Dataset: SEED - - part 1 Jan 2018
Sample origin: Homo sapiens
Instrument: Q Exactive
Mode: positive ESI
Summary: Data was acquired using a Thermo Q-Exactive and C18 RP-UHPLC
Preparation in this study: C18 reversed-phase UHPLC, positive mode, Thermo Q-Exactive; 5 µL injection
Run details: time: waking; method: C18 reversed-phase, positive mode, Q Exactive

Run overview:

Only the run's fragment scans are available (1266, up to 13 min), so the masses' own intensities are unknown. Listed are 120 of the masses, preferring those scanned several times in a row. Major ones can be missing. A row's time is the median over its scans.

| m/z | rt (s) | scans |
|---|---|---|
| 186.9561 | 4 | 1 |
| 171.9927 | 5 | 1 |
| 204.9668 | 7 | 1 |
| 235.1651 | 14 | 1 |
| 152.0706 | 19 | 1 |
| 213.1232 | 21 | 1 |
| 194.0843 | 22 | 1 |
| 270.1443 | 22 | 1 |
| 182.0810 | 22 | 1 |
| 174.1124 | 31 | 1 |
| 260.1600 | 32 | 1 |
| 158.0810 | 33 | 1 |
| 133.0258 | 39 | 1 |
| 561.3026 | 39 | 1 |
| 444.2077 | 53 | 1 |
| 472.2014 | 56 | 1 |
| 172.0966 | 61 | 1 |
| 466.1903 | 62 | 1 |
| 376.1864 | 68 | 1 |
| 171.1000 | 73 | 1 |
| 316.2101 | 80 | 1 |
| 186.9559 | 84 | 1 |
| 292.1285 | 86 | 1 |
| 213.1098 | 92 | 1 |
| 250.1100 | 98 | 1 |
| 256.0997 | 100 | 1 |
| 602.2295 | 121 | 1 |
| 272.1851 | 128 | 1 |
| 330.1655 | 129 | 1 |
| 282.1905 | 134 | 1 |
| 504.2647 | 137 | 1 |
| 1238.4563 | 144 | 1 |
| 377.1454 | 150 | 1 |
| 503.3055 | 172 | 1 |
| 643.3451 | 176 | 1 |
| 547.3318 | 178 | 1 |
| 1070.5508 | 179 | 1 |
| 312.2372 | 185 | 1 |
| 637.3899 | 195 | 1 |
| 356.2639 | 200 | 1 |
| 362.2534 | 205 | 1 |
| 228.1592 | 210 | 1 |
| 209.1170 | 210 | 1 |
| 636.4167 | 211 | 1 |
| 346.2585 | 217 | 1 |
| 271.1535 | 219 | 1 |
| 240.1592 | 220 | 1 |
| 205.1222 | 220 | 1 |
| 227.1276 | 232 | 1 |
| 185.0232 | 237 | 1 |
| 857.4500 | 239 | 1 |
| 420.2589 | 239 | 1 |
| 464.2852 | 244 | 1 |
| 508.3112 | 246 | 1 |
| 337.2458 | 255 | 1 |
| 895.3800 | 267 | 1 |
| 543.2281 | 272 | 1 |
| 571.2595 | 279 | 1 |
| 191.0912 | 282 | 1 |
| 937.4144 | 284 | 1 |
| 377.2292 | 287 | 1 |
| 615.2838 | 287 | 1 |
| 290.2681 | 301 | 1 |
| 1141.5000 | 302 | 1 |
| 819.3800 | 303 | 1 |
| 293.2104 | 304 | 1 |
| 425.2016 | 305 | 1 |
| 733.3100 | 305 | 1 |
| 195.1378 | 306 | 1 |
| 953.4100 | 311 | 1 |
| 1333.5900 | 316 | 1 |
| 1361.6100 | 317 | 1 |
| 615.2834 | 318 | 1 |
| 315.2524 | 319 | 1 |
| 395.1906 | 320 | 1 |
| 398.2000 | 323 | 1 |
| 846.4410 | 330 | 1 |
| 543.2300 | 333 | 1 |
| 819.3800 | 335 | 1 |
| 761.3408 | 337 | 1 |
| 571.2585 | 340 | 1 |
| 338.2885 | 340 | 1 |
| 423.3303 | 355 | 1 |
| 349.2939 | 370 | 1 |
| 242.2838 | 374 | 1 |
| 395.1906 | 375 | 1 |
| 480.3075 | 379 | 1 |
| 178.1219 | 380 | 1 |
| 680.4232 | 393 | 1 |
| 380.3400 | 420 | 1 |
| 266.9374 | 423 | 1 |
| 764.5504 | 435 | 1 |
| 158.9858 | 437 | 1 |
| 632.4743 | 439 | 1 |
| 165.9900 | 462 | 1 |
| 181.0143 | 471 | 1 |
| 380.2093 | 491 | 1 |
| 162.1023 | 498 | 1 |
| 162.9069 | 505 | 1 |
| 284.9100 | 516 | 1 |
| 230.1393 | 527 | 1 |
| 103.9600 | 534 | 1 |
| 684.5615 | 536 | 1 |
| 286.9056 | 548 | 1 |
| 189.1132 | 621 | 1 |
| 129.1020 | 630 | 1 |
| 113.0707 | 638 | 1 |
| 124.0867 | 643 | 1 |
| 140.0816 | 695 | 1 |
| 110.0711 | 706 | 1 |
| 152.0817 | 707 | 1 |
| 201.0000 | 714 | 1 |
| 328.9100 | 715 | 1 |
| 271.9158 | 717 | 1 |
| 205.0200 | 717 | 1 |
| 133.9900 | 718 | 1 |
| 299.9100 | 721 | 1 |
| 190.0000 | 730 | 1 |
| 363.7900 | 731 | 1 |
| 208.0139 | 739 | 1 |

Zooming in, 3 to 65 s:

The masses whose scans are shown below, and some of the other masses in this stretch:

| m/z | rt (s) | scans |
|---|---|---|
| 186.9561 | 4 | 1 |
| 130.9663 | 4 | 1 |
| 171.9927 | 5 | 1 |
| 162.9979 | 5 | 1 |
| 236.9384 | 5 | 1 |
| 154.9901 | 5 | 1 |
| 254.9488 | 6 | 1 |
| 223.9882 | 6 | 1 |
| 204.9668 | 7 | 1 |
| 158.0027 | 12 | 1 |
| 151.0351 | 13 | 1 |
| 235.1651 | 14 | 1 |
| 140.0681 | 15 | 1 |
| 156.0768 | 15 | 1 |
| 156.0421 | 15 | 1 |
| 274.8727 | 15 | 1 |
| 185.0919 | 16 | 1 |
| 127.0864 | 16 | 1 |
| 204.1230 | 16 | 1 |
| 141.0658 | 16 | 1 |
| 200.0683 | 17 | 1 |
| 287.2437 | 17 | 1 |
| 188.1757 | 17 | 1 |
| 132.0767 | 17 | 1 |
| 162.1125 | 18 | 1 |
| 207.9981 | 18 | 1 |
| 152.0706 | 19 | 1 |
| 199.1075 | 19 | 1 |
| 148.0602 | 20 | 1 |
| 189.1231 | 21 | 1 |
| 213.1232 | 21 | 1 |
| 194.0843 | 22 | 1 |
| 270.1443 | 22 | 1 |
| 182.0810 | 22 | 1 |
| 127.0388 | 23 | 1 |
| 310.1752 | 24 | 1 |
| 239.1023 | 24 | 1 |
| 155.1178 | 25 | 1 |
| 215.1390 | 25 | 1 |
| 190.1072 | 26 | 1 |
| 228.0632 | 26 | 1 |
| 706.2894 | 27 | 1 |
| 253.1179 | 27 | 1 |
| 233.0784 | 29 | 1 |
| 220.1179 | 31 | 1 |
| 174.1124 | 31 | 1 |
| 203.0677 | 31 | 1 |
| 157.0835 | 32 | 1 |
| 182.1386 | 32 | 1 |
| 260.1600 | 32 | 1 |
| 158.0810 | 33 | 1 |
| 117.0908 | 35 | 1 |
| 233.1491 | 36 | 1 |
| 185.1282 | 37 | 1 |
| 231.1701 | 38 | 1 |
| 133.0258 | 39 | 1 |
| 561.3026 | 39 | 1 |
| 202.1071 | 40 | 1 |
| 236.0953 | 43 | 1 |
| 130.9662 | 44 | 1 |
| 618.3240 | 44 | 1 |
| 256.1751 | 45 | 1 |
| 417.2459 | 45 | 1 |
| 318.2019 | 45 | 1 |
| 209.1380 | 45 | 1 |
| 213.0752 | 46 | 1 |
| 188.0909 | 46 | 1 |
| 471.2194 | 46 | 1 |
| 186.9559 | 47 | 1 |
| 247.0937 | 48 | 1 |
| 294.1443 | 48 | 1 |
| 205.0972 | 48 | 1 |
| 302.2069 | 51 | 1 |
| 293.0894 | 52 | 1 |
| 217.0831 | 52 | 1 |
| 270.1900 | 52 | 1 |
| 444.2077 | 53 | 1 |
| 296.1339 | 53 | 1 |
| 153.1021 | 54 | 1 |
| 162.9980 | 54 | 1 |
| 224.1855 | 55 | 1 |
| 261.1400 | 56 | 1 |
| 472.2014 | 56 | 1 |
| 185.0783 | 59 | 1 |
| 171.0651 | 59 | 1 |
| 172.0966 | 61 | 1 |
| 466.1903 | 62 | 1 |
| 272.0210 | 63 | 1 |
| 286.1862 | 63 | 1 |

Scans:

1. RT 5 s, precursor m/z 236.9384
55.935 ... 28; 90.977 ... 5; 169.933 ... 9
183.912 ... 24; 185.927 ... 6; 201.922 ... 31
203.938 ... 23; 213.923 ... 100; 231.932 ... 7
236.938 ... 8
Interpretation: Likely inorganic or metal-containing ion. Estimated probability 0.80.

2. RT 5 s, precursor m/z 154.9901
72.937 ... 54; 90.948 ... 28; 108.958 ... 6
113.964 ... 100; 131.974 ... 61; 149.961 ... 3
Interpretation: Likely inorganic or metal-containing ion. Estimated probability 0.80.

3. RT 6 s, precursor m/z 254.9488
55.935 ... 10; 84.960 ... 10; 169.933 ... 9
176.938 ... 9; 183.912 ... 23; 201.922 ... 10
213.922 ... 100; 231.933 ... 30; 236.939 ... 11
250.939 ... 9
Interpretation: Likely inorganic or metal-containing ion. Estimated probability 0.80.

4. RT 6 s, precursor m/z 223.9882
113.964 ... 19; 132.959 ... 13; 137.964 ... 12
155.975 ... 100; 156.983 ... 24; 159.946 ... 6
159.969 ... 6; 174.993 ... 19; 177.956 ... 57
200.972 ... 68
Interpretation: Likely inorganic or metal-containing ion. Estimated probability 0.80.

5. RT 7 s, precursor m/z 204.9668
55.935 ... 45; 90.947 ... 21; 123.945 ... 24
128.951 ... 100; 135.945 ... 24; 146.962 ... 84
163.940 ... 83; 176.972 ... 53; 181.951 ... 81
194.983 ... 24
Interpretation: Likely inorganic or metal-containing ion. Estimated probability 0.80.

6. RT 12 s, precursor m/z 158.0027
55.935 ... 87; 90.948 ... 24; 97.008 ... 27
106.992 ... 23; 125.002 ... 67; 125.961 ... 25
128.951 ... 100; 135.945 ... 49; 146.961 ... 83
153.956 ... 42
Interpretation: Likely inorganic or metal-containing ion. Estimated probability 0.80.

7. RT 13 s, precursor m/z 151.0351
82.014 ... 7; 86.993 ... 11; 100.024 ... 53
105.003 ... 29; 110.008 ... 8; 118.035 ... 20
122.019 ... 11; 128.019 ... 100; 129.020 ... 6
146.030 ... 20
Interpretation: Probably not a sample metabolite as such: magnesium adduct ion, MgC5H7N2O2+. Estimated probability 0.79.

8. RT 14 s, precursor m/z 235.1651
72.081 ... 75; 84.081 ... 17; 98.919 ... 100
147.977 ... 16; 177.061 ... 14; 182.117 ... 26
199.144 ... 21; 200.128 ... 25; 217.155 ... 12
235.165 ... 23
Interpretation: C10H23N2O4+; most likely C10H22N2O4 as [M+H]+. No structure assigned. Estimated probability 0.93. Class: Organooxygen compounds.
Assigned peaks:
- 72.081 C4H10N+
- 84.081 C5H10N+
- 182.117 C10H16NO2+ (2 H2O + NH3 lost)
- 199.144 C10H19N2O2+ (2 H2O lost)
- 200.128 C10H18NO3+ (H2O + NH3 lost)
- 217.155 C10H21N2O3+ (H2O lost)
- 235.165 C10H23N2O4+ (precursor)
Ranked candidates for C10H22N2O4 [M+H]+:
- CC(O)C(O)C(O)C(=O)CNCCCCN (in silico), p=0.06
- CC1OC(O)C(NCCCCN)C(O)C1O (in silico), p=0.06
- CC1OC(NCCCCN)C(O)C(O)C1O (in silico), p=0.03
- none of these, p=0.85

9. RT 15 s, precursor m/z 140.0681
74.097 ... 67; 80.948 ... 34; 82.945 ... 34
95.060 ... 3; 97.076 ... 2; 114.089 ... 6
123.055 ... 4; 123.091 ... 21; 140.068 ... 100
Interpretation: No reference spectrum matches. Formula: undetermined.

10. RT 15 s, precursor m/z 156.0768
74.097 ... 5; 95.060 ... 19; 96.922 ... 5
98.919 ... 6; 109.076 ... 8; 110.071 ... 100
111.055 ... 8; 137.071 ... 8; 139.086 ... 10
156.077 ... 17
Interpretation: [M+H]+ of C6H9N3O2. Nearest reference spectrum histidine, NC(Cc1cnc[nH]1)C(=O)O; the fit is partial, so an isomer is as likely. Belongs to Organic acids and derivatives > Carboxylic acids and derivatives.
Assigned peaks:
- 95.060 C5H7N2+ (CH3NO2 lost)
- 110.071 C5H8N3+ (CH2O2 lost)
- 156.077 C6H10N3O2+ (precursor)

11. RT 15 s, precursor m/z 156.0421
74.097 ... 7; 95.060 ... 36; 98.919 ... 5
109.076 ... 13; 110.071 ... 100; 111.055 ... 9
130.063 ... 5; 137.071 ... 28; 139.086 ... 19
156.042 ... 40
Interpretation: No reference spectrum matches. Formula: undetermined.

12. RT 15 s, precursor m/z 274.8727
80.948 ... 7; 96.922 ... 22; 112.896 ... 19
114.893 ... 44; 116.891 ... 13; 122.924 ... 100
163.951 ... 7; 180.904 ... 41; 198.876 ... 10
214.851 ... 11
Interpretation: Likely inorganic or metal-containing ion. Estimated probability 0.80.

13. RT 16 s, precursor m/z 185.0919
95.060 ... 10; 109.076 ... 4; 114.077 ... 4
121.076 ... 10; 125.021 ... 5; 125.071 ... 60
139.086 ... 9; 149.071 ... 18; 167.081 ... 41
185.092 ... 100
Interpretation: C8H13N2O3+; most likely C8H12N2O3 as [M+H]+. No structure assigned. Estimated probability 0.77.
Assigned peaks:
- 95.060 C5H7N2+ (C3H6O3 lost)
- 109.076 C6H9N2+ (C2H4O3 lost)
- 121.076 C7H9N2+ (CH2O2 + H2O lost)
- 125.071 C6H9N2O+ (C2H4O2 lost)
- 139.086 C7H11N2O+ (CH2O2 lost)
- 149.071 C8H9N2O+ (2 H2O lost)
- 167.081 C8H11N2O2+ (H2O lost)
- 185.092 C8H13N2O3+ (precursor)

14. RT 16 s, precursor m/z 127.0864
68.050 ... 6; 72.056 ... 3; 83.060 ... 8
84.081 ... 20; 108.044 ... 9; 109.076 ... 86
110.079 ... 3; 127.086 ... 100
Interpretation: C6H11N2O+; most likely C6H10N2O as [M+H]+. No structure assigned. Estimated probability 0.90.
Assigned peaks:
- 68.050 C4H6N+ (C2H5NO lost)
- 83.060 C4H7N2+ (C2H4O lost)
- 84.081 C5H10N+ (HNCO lost)
- 109.076 C6H9N2+ (H2O lost)
- 127.086 C6H11N2O+ (precursor)

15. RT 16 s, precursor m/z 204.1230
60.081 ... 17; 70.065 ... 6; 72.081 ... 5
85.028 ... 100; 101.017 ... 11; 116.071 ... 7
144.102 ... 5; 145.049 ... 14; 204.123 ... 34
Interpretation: Acetylcarnitine, C9H18NO4, [M]+, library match (level 2). SMILES CC(=O)OC(CC(=O)O)C[N+](C)(C)C Shorthand CAR 2:0. Belongs to Lipids and lipid-like molecules > Fatty Acyls.
Assigned peaks:
- 60.081 C3H10N+ protonated trimethylamine
- 85.028 C4H5O2+ acylcarnitine marker
- 144.102 C7H14NO2+ (C2H4O2 lost)
- 145.049 C6H9O4+ (*CC(CC(=O)O)OC(C)=O)
- 204.123 C9H18NO4+ (precursor)

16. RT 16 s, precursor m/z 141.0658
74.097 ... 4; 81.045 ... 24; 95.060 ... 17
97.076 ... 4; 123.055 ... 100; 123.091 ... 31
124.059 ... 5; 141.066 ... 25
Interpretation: Tentatively imidazole propionate, O=C(O)CCc1c[nH]cn1 (C6H8N2O2, [M+H]+). Estimated probability 0.51. Class: Azoles.
Assigned peaks:
- 81.045 C4H5N2+ (C2H4O2 lost)
- 95.060 C5H7N2+ (CH2O2 lost)
- 123.055 C6H7N2O+ (H2O lost)
- 141.066 C6H9N2O2+ (precursor)
Ranked candidates for C6H8N2O2 [M+H]+:
- imidazole propionate, O=C(O)CCc1c[nH]cn1, p=0.51
- 2-(1,2-dihydropyrazin-2-yl)acetic acid, O=C(O)CC1C=NC=CN1, p=0.05
- none of these, p=0.44

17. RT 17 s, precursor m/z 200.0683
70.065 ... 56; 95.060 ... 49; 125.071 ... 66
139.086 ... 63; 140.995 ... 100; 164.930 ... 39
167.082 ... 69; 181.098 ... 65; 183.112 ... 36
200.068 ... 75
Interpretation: Composition C7H15KNO3+; not identified further. This ion alone may not settle the call.

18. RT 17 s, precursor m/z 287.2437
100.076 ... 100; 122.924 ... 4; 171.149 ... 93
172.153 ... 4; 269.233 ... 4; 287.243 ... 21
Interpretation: [M+H]+ of C14H30N4O2, probably N1,N12-Diacetylspermine, CC(=O)NCCCNCCCCNCCCNC(C)=O. Estimated probability 0.73. Class: Carboximidic acids and derivatives.
Assigned peaks:
- 100.076 C5H10NO+ (*CCCNC(C)=O)
- 171.149 C9H19N2O+ (*CCCCNCCCNC(C)=O)
- 269.233 C14H29N4O+ (H2O lost)
- 287.243 C14H31N4O2+ (precursor)
Ranked candidates for C14H30N4O2 [M+H]+:
- N1,N12-Diacetylspermine, CC(=O)NCCCNCCCCNCCCNC(C)=O, p=0.73
- none of these, p=0.27

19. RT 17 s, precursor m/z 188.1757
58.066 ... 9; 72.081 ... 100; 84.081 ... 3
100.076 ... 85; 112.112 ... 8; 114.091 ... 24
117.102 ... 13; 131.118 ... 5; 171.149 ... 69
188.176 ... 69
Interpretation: C9H21N3O, seen as [M+H]+; assigned to N8-Acetylspermidine, CC(=O)NCCCCNCCCN. Estimated probability 0.94. Class: Carboximidic acids and derivatives.
Assigned peaks:
- 58.066 C3H8N+
- 72.081 C4H10N+
- 100.076 C5H10NO+ (*CCCNC(C)=O)
- 112.112 C7H14N+ (C2H8N2O lost)
- 114.091 C6H12NO+ (*CCCCNC(C)=O)
- 117.102 C5H13N2O+ (C4H9N lost)
- 131.118 C6H15N2O+ (*NCCCCNC(C)=O)
- 171.149 C9H19N2O+ (NH3 lost)
- 188.176 C9H22N3O+ (precursor)
Ranked candidates for C9H21N3O [M+H]+:
- N8-Acetylspermidine, CC(=O)NCCCCNCCCN, p=0.94
- none of these, p=0.06

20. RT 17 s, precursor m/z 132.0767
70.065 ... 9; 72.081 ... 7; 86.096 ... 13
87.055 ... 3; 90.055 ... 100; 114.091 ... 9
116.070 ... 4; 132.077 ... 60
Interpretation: [M+H]+ of C4H9N3O2, probably Creatine, CN(CC(=O)O)C(=N)N. Estimated probability 0.88. Class: Carboxylic acids and derivatives.
Assigned peaks:
- 90.055 C3H8NO2+ (CH2N2 lost)
- 132.077 C4H10N3O2+ (precursor)
Ranked candidates for C4H9N3O2 [M+H]+:
- Creatine, CN(CC(=O)O)C(=N)N, p=0.88
- none of these, p=0.12

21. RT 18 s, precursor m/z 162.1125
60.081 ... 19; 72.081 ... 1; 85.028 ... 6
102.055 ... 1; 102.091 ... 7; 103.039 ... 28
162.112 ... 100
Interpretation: Composition C7H16NO3+; not identified further. Estimated probability 1.00.
Assigned peaks:
- 60.081 C3H10N+
- 85.028 C4H5O2+
- 102.091 C5H12NO+ (C2H4O2 lost)
- 103.039 C4H7O3+ (C3H9N lost)
- 162.112 C7H16NO3+ (precursor)

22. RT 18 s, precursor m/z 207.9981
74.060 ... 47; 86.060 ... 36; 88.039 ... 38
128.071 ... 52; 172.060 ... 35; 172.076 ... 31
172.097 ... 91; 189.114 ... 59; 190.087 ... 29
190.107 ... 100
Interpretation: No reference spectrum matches. Formula: undetermined.

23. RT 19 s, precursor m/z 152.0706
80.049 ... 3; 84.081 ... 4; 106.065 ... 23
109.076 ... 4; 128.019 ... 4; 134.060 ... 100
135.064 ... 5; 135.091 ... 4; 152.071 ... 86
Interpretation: C8H10NO2+; most likely C8H9NO2 as [M+H]+. No structure assigned. Estimated probability 0.94.
Assigned peaks:
- 106.065 C7H8N+ (CH2O2 lost)
- 134.060 C8H8NO+ (H2O lost)
- 152.071 C8H10NO2+ (precursor)
Ranked candidates for C8H9NO2 [M+H]+:
- N-Methylanthranilic Acid, CNc1ccccc1C(=O)O, p=0.45
- 2-Amino-3-methylbenzoic acid, Cc1cccc(C(=O)O)c1N, p=0.04
- none of these, p=0.51

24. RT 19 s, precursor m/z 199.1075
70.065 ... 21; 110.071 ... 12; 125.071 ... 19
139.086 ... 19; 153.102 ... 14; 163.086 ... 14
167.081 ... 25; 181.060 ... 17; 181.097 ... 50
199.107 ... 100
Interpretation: Composition C9H15N2O3+; not identified further. Estimated probability 0.99.
Assigned peaks:
- 70.065 C4H8N+
- 125.071 C6H9N2O+ (C3H6O2 lost)
- 139.086 C7H11N2O+ (C2H4O2 lost)
- 153.102 C8H13N2O+ (CH2O2 lost)
- 163.086 C9H11N2O+ (2 H2O lost)
- 167.081 C8H11N2O2+ (CH4O lost)
- 181.097 C9H13N2O2+ (H2O lost)
- 199.107 C9H15N2O3+ (precursor)

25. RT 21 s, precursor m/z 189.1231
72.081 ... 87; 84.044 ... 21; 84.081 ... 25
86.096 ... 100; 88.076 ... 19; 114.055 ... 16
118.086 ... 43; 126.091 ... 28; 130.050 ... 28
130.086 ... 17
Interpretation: C8H17N2O3+; most likely C8H16N2O3 as [M+H]+. No structure assigned. Estimated probability 0.83.
Assigned peaks:
- 72.081 C4H10N+
- 84.044 C4H6NO+
- 84.081 C5H10N+
- 86.096 C5H12N+
- 88.076 C4H10NO+
- 114.055 C5H8NO2+ (C3H9NO lost)
- 118.086 C5H12NO2+ (C3H5NO lost)
- 126.091 C7H12NO+ (CH5NO2 lost)
- 130.050 C5H8NO3+ (C3H9N lost)
- 130.086 C6H12NO2+ (C2H5NO lost)

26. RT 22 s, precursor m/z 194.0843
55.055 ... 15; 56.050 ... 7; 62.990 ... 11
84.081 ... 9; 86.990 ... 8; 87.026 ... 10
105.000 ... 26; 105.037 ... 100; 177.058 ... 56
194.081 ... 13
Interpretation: Composition C7H16NO3S+; not identified further. Estimated probability 1.00. Class: Carboxylic acids and derivatives.
Assigned peaks:
- 55.055 C4H7+
- 56.050 C3H6N+
- 62.990 CH3OS+
- 84.081 C5H10N+
- 86.990 C3H3OS+
- 87.026 C4H7S+
- 105.000 C3H5O2S+ (C4H11NO lost)
- 105.037 C4H9OS+ (C3H7NO2 lost)
- 177.058 C7H13O3S+ (NH3 lost)

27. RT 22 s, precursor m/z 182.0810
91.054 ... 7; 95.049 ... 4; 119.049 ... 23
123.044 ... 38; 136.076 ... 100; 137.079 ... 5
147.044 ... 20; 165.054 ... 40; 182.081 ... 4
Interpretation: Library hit: Tyrosine; C9H11NO3; [M+H]+; NC(Cc1ccc(O)cc1)C(=O)O. Compound class: Carboxylic acids and derivatives.
Assigned peaks:
- 91.054 C7H7+ (C2H5NO3 lost)
- 95.049 C6H7O+ (C3H5NO2 lost)
- 119.049 C8H7O+ (CH5NO2 lost)
- 123.044 C7H7O2+ (C2H5NO lost)
- 136.076 C8H10NO+ (CH2O2 lost)
- 147.044 C9H7O2+ (H2O + NH3 lost)
- 165.054 C9H9O3+ (NH3 lost)
- 182.081 C9H12NO3+ (precursor)

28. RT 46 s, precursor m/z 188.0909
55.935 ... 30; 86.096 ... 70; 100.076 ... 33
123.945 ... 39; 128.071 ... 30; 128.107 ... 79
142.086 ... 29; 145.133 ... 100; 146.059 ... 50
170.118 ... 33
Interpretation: Composition C8H14NO4+; not identified further. A better scan would help confirm this.

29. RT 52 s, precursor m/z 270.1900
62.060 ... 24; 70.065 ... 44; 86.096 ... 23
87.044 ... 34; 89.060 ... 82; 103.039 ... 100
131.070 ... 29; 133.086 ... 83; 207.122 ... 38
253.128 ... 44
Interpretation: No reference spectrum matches. Formula: undetermined. Fragments with one fitting formula: 86.096 C5H12N+, 70.065 C4H8N+, 62.060 C2H8NO+.

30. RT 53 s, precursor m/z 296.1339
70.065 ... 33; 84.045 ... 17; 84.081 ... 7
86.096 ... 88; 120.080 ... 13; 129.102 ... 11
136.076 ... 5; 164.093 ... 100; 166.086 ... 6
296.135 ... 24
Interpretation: C12H18N5O4+; most likely C12H17N5O4 as [M+H]+. No structure assigned. Estimated probability 0.94. Class: Purine nucleosides.
Assigned peaks:
- 70.065 C4H8N+
- 84.045 C4H6NO+
- 84.081 C5H10N+
- 86.096 C5H12N+
- 120.080 C8H10N+
- 129.102 C6H13N2O+
- 136.076 C8H10NO+
- 164.093 C7H10N5+
- 166.086 C9H12NO2+
- 296.135 C12H18N5O4+ (precursor)
Ranked candidates for C12H17N5O4 [M+H]+:
- N6,N6-Dimethyladenosine, CN(C)c1ncnc2c1ncn2C1OC(CO)C(O)C1O, p=0.21
- n6-ethyladenosine, CCNc1ncnc2c1ncn2C1OC(CO)C(O)C1O, p=0.04
- none of these, p=0.75

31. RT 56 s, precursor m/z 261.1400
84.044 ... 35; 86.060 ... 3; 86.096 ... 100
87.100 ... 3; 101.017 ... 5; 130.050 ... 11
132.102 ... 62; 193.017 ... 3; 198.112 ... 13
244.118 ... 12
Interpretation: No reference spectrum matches. Formula: undetermined. Fragments with one fitting formula: 132.102 C6H14NO2+.

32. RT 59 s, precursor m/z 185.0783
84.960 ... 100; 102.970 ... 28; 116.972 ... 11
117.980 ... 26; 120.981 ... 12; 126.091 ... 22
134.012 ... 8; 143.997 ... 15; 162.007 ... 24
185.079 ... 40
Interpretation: Likely inorganic or metal-containing ion. Estimated probability 0.80.

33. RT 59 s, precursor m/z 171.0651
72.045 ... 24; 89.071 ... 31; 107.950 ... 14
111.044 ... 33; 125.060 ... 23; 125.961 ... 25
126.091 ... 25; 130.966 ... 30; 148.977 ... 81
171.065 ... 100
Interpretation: Composition C8H11O4+; not identified further. A better scan would help confirm this. Some main peaks are unassigned, so the spectrum may be mixed.

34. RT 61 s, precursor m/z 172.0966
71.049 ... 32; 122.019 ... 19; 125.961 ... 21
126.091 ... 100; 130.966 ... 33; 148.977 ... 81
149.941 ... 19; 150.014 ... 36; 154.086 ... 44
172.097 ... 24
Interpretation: C8H14NO3+; most likely C8H13NO3 as [M+H]+. No structure assigned. Some main peaks are unassigned, so the spectrum may be mixed.

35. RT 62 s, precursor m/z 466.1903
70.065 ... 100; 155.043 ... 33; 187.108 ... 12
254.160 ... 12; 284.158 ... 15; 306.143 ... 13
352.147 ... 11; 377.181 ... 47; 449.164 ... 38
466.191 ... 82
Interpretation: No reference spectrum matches. Formula: undetermined. Precursor loses NH3 to 449.164. Fragments with one fitting formula: 70.065 C4H8N+.

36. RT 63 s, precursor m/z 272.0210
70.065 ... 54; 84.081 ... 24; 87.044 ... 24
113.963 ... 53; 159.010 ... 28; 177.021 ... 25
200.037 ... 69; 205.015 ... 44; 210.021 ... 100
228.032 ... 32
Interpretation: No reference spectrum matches. Ranked ion formulas (unconfirmed): C10H10NO6S+ 0.34. Precursor loses CO2 to 228.032. Fragments with one fitting formula: 87.044 C4H7O2+, 70.065 C4H8N+.

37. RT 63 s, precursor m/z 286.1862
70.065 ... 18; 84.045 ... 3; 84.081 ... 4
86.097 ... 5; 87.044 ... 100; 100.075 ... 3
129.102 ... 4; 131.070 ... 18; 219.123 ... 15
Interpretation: Ion formula probably C11H28NO7+. Estimated probability 0.71.
Assigned peaks:
- 87.044 C4H7O2+
- 131.070 C6H11O3+
- 219.123 C10H19O5+
Ranked candidates for C11H24O7 [M+NH4]+:
- COC(O)COCCOCCOCCOCCO, p=0.14
- none of these, p=0.86

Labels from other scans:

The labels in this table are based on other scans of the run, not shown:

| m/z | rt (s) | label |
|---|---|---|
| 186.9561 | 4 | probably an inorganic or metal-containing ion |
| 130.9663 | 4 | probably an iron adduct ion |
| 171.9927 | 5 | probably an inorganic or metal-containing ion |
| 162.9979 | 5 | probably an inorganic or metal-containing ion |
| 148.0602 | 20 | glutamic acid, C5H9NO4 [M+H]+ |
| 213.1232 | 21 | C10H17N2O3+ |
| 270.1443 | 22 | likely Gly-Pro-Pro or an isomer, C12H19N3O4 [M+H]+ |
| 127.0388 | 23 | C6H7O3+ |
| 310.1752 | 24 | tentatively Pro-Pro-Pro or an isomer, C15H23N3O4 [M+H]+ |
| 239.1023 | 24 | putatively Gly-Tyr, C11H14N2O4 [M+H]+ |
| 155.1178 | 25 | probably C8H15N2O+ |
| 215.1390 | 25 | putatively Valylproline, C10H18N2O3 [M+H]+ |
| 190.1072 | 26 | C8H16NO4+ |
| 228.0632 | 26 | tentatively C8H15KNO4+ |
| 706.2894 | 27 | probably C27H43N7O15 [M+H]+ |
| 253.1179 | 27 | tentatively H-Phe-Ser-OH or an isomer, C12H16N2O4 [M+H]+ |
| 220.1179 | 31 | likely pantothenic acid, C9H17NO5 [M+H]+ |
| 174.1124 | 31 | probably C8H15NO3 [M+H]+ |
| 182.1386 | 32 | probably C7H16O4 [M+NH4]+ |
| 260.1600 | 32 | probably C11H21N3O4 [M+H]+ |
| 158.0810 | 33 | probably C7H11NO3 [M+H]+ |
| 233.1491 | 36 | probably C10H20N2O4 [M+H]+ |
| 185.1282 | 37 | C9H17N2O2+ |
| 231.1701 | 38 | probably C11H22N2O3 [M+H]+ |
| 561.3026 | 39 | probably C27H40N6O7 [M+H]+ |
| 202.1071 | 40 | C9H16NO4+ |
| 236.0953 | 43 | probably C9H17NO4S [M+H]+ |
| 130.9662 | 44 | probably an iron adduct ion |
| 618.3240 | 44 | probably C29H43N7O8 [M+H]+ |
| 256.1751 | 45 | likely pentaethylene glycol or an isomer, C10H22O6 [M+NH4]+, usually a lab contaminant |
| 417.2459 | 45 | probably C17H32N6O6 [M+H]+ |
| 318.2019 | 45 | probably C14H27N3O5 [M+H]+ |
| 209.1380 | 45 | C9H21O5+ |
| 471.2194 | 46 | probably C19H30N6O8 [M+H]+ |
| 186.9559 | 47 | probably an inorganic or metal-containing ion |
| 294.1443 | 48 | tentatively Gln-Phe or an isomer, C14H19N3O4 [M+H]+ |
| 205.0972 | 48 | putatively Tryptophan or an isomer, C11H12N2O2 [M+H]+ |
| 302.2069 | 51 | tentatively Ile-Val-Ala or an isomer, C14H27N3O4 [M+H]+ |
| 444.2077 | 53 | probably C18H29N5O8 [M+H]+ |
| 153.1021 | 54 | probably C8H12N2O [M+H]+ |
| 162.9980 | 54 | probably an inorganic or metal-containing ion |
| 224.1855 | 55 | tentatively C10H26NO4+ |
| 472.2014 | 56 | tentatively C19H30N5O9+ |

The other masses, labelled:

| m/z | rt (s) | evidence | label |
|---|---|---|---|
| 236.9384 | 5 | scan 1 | probably an inorganic or metal-containing ion |
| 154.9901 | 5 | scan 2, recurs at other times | probably an inorganic or metal-containing ion (perhaps background, or a peak's tail) |
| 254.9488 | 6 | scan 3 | probably an inorganic or metal-containing ion |
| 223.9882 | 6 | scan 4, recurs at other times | probably an inorganic or metal-containing ion (perhaps background, or a peak's tail) |
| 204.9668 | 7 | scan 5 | probably an inorganic or metal-containing ion |
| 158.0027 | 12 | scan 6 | probably an inorganic or metal-containing ion |
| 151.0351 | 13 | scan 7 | probably a magnesium adduct ion |
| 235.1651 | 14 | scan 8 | probably C10H22N2O4 [M+H]+ |
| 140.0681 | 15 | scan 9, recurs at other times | unassigned (perhaps background, or a peak's tail) |
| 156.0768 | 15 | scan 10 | tentatively histidine or an isomer, C6H9N3O2 [M+H]+ |
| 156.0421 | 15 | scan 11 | unassigned |
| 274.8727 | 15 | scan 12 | probably an inorganic or metal-containing ion |
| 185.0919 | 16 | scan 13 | probably C8H12N2O3 [M+H]+ |
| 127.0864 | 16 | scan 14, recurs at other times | probably C6H10N2O [M+H]+ (perhaps background, or a peak's tail) |
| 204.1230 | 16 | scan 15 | putatively Acetylcarnitine, C9H18NO4 [M]+ |
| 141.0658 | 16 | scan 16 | tentatively imidazole propionate, C6H8N2O2 [M+H]+ |
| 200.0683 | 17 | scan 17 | probably C7H15KNO3+ |
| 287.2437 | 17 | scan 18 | likely N1,N12-Diacetylspermine, C14H30N4O2 [M+H]+ |
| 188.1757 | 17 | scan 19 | N8-Acetylspermidine, C9H21N3O [M+H]+ |
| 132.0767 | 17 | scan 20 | likely Creatine, C4H9N3O2 [M+H]+ |
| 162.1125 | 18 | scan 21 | C7H16NO3+ |
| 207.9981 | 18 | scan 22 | unassigned |
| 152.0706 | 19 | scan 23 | probably C8H9NO2 [M+H]+ |
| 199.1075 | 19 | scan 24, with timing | probably [M+NH4]+ of the molecule that gives 182.0810 (putatively Tyrosine) |
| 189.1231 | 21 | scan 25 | probably C8H16N2O3 [M+H]+ |
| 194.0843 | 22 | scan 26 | C7H16NO3S+ |
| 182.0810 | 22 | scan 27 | putatively Tyrosine, C9H11NO3 [M+H]+ |
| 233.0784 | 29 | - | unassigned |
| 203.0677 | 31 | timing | probably [M+K]+ of the molecule that gives 182.1386 (C7H16O4) |
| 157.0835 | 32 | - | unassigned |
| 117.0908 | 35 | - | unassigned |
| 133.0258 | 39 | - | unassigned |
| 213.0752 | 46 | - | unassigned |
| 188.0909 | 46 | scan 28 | probably C8H14NO4+ |
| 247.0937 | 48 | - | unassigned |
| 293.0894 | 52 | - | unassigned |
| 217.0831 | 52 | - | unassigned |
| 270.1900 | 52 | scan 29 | unassigned |
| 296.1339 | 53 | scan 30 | probably C12H17N5O4 [M+H]+ |
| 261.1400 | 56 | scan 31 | unassigned |
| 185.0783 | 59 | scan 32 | probably an inorganic or metal-containing ion |
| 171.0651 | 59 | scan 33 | probably C8H11O4+ (the spectrum may be mixed) |
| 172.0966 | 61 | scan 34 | probably C8H13NO3 [M+H]+ (the spectrum may be mixed) |
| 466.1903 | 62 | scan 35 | unassigned |
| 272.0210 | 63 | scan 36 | unassigned |
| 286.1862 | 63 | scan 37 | tentatively C11H28NO7+ |

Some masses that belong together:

- At 22 s, 2 masses probably come from one molecule, putatively Tyrosine (C9H11NO3): 182.0810 [M+H]+ and 199.1075 [M+NH4]+.
- At 32 s, 2 masses probably come from one molecule, C7H16O4: 182.1386 [M+NH4]+ and 203.0677 [M+K]+.